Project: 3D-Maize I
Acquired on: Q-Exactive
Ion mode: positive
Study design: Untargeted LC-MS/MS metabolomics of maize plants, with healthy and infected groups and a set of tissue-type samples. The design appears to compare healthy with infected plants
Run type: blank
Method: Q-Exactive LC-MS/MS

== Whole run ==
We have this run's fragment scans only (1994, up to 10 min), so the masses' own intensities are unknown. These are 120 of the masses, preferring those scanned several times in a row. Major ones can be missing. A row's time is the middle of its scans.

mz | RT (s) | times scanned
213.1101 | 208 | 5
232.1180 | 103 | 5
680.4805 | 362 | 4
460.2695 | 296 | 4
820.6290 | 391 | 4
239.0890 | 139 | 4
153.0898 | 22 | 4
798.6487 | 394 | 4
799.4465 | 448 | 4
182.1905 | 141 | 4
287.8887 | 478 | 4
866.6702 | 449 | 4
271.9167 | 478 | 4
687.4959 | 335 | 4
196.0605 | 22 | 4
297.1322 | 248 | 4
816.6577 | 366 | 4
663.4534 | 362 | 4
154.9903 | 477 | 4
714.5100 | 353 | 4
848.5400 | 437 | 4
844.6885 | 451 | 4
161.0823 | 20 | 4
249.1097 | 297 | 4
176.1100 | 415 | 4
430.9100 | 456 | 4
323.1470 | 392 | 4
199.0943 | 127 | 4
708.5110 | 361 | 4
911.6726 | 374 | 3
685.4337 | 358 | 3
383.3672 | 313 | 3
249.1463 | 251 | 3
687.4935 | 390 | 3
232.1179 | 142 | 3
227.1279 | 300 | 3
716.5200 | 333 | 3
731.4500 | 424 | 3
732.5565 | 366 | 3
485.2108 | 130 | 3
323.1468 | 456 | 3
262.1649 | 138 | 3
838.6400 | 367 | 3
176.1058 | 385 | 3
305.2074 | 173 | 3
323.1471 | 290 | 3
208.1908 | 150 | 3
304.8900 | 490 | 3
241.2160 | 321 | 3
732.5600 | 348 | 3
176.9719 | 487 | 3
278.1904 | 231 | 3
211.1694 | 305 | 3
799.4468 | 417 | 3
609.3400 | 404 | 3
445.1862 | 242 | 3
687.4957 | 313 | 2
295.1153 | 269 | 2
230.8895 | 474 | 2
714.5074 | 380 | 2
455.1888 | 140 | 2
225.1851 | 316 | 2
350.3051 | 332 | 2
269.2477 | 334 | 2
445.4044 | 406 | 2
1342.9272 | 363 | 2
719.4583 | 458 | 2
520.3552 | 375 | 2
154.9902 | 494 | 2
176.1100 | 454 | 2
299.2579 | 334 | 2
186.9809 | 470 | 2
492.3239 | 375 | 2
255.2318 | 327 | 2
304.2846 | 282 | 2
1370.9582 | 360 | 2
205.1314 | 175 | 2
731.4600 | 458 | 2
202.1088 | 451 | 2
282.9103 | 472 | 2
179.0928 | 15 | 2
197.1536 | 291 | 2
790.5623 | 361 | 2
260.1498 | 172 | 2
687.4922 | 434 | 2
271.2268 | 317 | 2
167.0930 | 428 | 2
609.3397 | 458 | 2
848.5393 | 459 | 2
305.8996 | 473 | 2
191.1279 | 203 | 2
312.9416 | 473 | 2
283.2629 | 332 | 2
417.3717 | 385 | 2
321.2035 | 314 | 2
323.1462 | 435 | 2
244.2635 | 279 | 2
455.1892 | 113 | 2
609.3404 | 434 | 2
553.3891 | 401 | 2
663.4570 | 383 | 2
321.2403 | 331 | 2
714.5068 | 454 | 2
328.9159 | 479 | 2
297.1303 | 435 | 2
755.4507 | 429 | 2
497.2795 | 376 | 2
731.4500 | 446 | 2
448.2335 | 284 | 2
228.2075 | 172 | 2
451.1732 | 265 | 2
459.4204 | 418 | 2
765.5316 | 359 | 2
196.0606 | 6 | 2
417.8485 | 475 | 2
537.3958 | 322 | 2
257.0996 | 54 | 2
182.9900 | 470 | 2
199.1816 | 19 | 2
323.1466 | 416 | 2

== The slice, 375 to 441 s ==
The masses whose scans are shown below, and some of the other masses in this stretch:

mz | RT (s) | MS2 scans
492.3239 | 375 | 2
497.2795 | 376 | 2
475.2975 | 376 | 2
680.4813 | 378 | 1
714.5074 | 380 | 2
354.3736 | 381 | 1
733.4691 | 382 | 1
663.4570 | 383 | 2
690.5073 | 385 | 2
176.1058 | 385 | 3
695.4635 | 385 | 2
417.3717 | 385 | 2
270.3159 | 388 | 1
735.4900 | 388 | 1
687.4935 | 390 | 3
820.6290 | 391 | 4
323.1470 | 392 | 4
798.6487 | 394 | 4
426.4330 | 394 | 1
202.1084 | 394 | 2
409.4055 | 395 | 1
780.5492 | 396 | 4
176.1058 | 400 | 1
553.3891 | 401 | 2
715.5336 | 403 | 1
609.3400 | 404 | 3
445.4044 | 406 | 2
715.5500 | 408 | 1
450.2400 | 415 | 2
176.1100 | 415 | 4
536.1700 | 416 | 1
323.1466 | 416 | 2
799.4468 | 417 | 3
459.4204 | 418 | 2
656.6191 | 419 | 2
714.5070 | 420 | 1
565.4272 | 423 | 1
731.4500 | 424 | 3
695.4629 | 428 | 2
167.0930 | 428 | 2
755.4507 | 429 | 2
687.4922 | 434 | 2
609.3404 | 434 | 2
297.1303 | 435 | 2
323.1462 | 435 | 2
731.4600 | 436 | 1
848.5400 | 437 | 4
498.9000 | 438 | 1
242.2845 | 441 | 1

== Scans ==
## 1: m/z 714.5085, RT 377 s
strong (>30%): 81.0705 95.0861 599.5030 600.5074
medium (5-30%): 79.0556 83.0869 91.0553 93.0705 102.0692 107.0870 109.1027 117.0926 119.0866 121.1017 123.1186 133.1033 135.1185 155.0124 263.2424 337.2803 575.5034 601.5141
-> Best ion formula, uncertain: C39H73NO8P+. This scan alone may not settle the call.

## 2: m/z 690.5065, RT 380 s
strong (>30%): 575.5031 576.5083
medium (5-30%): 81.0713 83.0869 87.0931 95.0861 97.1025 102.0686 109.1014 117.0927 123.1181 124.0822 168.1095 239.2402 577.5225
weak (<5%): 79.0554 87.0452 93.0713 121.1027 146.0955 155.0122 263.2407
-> Best ion formula, uncertain: C37H73NO8P+. This scan alone may not settle the call.

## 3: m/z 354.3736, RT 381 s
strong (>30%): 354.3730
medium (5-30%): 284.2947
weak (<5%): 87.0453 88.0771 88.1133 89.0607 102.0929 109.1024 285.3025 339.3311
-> Likely formula C23H47NO ([M+H]+, ion C23H48NO+). (p = 0.98).
Possible structures for C23H47NO [M+H]+ (probability): amylamine-C18:0, CCCCCCCCCCCCCCCCCC(=O)NCCCCC, p=11%; N-(3-methylbutyl)octadecanamide, CCCCCCCCCCCCCCCCCC(=O)NCCC(C)C, p=9%; CCCCCCCCCCCCCCCCCC(=O)NCC(C)CC (in silico), p=7%; something else, p=73%
Assigned peaks: 354.3730: precursor; 284.2947: C18H38NO+; 109.1024: C8H13+; 88.1133: C5H14N+

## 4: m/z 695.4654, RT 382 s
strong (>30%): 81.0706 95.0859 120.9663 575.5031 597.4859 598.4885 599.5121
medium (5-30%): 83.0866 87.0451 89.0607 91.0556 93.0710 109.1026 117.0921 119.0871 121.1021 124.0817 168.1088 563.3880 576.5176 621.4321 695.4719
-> Likely formula C37H69O8P ([M+Na]+, ion C37H69NaO8P+). (p = 0.87). Likely class: Glycerophospholipids.
Assigned peaks: 695.4719: precursor; 621.4321: C36H62O6P+; 597.4859: C37H66NaO4+; 575.5031: C35H68NaO4+; 563.3880: C31H57NaO5P+; 121.1021: C9H13+; 117.0921: C6H13O2+; 109.1026: C8H13+; 95.0859: C7H11+; 93.0710: C7H9+; 87.0451: C4H7O2+; 83.0866: C6H11+; 81.0706: C6H9+

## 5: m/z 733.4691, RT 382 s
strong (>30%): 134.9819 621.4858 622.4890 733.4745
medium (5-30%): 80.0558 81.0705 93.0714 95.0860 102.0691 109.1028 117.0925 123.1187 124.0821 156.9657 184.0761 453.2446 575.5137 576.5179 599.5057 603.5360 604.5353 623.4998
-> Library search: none. No confident formula. Small ions: 95.0860 C7H11+, 81.0705 C6H9+.

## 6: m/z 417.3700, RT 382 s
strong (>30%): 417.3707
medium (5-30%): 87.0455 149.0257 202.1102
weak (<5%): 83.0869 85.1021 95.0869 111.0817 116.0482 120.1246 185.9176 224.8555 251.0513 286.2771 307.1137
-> The ion is C26H50NaO2+. Another ion of the same compound would help confirm this.

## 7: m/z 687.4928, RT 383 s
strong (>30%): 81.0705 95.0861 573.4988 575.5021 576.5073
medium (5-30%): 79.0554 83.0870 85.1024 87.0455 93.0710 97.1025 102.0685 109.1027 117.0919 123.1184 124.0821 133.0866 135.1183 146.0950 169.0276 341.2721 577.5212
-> Best ion formula, uncertain: C38H72O8P+. Another ion of the same compound would help confirm this. (p = 0.75).
Assigned peaks: 577.5212: C37H69O4+; 169.0276: C4H10O5P+; 135.1183: C10H15+; 117.0919: C6H13O2+; 97.1025: C7H13+; 95.0861: C7H11+; 93.0710: C7H9+; 85.1024: C6H13+; 81.0705: C6H9+; 79.0554: C6H7+

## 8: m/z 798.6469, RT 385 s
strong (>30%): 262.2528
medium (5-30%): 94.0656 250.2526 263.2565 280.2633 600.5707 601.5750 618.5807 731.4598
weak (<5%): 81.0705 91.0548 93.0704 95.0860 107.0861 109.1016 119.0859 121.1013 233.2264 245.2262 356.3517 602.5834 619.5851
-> A weak lead: HexCer 40:2;O3, C46H87NO9, [M+H]+. (p = 0.50).
Assigned peaks: 619.5851: C44H75O+; 601.5750: C44H73+; 280.2633: C18H34NO+; 262.2528: C18H32N+; 121.1013: C9H13+; 95.0860: C7H11+; 94.0656: C6H8N+; 81.0705: C6H9+

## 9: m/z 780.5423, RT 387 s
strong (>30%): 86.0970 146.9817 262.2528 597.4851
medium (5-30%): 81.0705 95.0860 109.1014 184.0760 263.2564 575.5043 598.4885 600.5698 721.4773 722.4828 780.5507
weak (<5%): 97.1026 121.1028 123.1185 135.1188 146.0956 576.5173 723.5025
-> A weak lead: PC 34:3, C42H78NO8P, [M+Na]+. The selected precursor is its M+2 isotope peak. (p = 0.51)

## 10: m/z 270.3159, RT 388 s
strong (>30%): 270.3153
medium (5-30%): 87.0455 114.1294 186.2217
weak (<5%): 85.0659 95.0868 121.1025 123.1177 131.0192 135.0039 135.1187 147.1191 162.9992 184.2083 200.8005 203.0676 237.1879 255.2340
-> The ion is C18H40N+.

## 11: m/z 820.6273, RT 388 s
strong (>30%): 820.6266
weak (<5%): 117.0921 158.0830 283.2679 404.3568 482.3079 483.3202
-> Comes out with scan 8, and together they fit one molecule, C46H87NO9, as [M+H]+ there and [M+Na]+ here. That would make the ion C46H87NNaO9+.

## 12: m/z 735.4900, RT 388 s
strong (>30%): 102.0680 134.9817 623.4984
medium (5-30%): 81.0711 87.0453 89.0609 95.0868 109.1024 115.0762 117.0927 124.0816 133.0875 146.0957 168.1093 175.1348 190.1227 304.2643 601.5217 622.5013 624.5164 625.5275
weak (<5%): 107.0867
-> Best ion formula, uncertain: C40H73NaO8P+. Another ion of the same compound would help confirm this.

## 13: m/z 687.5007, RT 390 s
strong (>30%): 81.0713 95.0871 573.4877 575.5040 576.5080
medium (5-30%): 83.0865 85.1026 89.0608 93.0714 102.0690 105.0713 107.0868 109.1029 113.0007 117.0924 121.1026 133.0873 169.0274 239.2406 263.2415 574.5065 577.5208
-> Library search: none. No confident formula. Small ions: 89.0608 C4H9O2+, 83.0865 C6H11+.

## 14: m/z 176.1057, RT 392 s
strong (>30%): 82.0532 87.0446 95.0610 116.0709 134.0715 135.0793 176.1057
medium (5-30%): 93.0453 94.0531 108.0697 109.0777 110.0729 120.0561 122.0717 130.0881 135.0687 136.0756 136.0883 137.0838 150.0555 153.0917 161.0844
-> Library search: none. No confident formula. Small ions: 134.0715 C7H8N3+, 122.0717 C6H8N3+, 120.0561 C6H6N3+.

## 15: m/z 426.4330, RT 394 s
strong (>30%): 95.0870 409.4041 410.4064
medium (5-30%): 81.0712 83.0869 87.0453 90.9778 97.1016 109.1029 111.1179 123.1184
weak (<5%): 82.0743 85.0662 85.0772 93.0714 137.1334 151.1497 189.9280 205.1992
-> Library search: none. No confident formula. Small ions: 111.1179 C8H15+, 97.1016 C7H13+.

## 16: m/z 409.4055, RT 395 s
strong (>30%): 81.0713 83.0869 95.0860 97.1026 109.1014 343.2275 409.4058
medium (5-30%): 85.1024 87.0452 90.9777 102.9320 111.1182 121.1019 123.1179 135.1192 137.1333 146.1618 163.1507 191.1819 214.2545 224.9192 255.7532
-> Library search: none. No confident formula. Small ions: 137.1333 C10H17+, 123.1179 C9H15+, 121.1019 C9H13+, 109.1014 C8H13+, 95.0860 C7H11+.

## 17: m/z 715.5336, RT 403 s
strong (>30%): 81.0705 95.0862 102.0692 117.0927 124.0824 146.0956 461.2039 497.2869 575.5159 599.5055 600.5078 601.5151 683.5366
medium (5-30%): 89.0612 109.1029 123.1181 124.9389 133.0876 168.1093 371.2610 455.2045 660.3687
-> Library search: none. No confident formula. Small ions: 123.1181 C9H15+, 95.0862 C7H11+, 81.0705 C6H9+.

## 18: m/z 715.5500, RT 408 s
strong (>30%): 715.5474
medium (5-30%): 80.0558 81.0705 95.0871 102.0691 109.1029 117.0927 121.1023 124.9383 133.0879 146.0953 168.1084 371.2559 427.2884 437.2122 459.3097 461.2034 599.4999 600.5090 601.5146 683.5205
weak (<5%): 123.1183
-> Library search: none. No confident formula. Small ions: 121.1023 C9H13+, 81.0705 C6H9+.

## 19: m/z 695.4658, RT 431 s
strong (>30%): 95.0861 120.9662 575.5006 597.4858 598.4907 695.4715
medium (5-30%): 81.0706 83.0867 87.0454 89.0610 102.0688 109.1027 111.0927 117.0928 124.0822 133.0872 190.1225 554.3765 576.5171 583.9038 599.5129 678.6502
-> Likely formula C37H69O8P ([M+Na]+, ion C37H69NaO8P+). (p = 0.87).
Assigned peaks: 695.4715: precursor; 597.4858: C37H66NaO4+; 575.5006: C35H68NaO4+; 95.0861: C7H11+; 87.0454: C4H7O2+; 83.0867: C6H11+; 81.0706: C6H9+

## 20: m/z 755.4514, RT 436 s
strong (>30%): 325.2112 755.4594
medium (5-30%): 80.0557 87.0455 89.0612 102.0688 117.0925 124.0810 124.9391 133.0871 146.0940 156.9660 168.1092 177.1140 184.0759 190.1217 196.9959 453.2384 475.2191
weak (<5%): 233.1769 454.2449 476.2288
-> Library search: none. No confident formula. Small ions: 133.0871 C6H13O3+.

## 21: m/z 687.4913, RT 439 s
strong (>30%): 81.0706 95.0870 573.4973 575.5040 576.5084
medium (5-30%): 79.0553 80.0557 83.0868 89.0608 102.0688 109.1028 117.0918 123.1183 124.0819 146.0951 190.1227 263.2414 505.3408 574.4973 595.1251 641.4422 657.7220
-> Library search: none. No confident formula. Small ions: 117.0918 C6H13O2+, 89.0608 C4H9O2+, 81.0706 C6H9+.

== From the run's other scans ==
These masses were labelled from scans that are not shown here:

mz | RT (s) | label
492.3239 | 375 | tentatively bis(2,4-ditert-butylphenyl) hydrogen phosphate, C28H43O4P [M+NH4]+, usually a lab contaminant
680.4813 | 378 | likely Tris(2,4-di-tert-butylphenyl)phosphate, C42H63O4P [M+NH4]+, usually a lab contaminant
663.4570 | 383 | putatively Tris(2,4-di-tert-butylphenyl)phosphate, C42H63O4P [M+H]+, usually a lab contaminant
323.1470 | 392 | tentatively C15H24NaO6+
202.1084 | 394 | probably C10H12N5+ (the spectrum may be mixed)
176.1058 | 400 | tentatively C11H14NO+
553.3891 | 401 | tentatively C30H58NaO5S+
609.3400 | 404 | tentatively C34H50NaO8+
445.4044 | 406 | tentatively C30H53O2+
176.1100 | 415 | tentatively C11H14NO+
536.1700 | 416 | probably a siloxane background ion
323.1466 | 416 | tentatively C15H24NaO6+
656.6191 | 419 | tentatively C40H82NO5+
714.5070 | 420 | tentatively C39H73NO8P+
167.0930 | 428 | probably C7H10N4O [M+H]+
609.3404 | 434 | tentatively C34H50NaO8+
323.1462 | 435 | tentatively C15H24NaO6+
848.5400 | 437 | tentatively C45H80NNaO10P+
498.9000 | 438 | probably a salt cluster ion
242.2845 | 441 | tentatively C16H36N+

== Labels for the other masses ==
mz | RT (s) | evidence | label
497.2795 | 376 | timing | probably [M+Na]+ of the molecule that gives 492.3239 (C28H43O4P), usually a lab contaminant
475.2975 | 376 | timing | probably [M+H]+ of the molecule that gives 492.3239 (C28H43O4P), usually a lab contaminant
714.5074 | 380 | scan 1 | tentatively C39H73NO8P+
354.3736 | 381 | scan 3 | probably C23H47NO [M+H]+
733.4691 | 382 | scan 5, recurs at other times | no label (perhaps background, or a peak's tail)
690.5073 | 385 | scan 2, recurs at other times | tentatively C37H73NO8P+ (perhaps background, or a peak's tail)
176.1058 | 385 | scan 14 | no label
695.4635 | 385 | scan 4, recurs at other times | probably C37H69O8P [M+Na]+ (perhaps background, or a peak's tail)
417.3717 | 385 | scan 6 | probably C26H50NaO2+
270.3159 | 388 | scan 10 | probably C18H40N+
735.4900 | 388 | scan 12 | tentatively C40H73NaO8P+
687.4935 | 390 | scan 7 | tentatively C38H72O8P+
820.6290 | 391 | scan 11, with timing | probably [M+Na]+ of the molecule that gives 798.6487 (tentatively HexCer 40:2;O3)
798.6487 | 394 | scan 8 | tentatively HexCer 40:2;O3, C46H87NO9 [M+H]+
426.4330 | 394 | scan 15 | no label
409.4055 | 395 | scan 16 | no label
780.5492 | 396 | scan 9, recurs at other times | perhaps an isotope peak of C42H78NNaO8P+ (perhaps background, or a peak's tail)
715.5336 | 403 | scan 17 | no label
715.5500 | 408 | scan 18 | no label
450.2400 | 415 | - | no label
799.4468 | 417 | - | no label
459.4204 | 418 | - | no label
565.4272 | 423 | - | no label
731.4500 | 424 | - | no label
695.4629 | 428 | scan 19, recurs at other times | probably C37H69O8P [M+Na]+ (perhaps background, or a peak's tail)
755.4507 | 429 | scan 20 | no label
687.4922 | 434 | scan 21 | no label
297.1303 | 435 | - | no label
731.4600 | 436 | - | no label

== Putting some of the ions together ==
- At 375 s, 3 masses probably come from one molecule, tentatively bis(2,4-ditert-butylphenyl) hydrogen phosphate (C28H43O4P), usually a lab contaminant: 492.3239 [M+NH4]+, 475.2975 [M+H]+ and 497.2795 [M+Na]+.
- At 394 s, 2 masses probably come from one molecule, tentatively HexCer 40:2;O3 (C46H87NO9): 798.6487 [M+H]+ and 820.6290 [M+Na]+.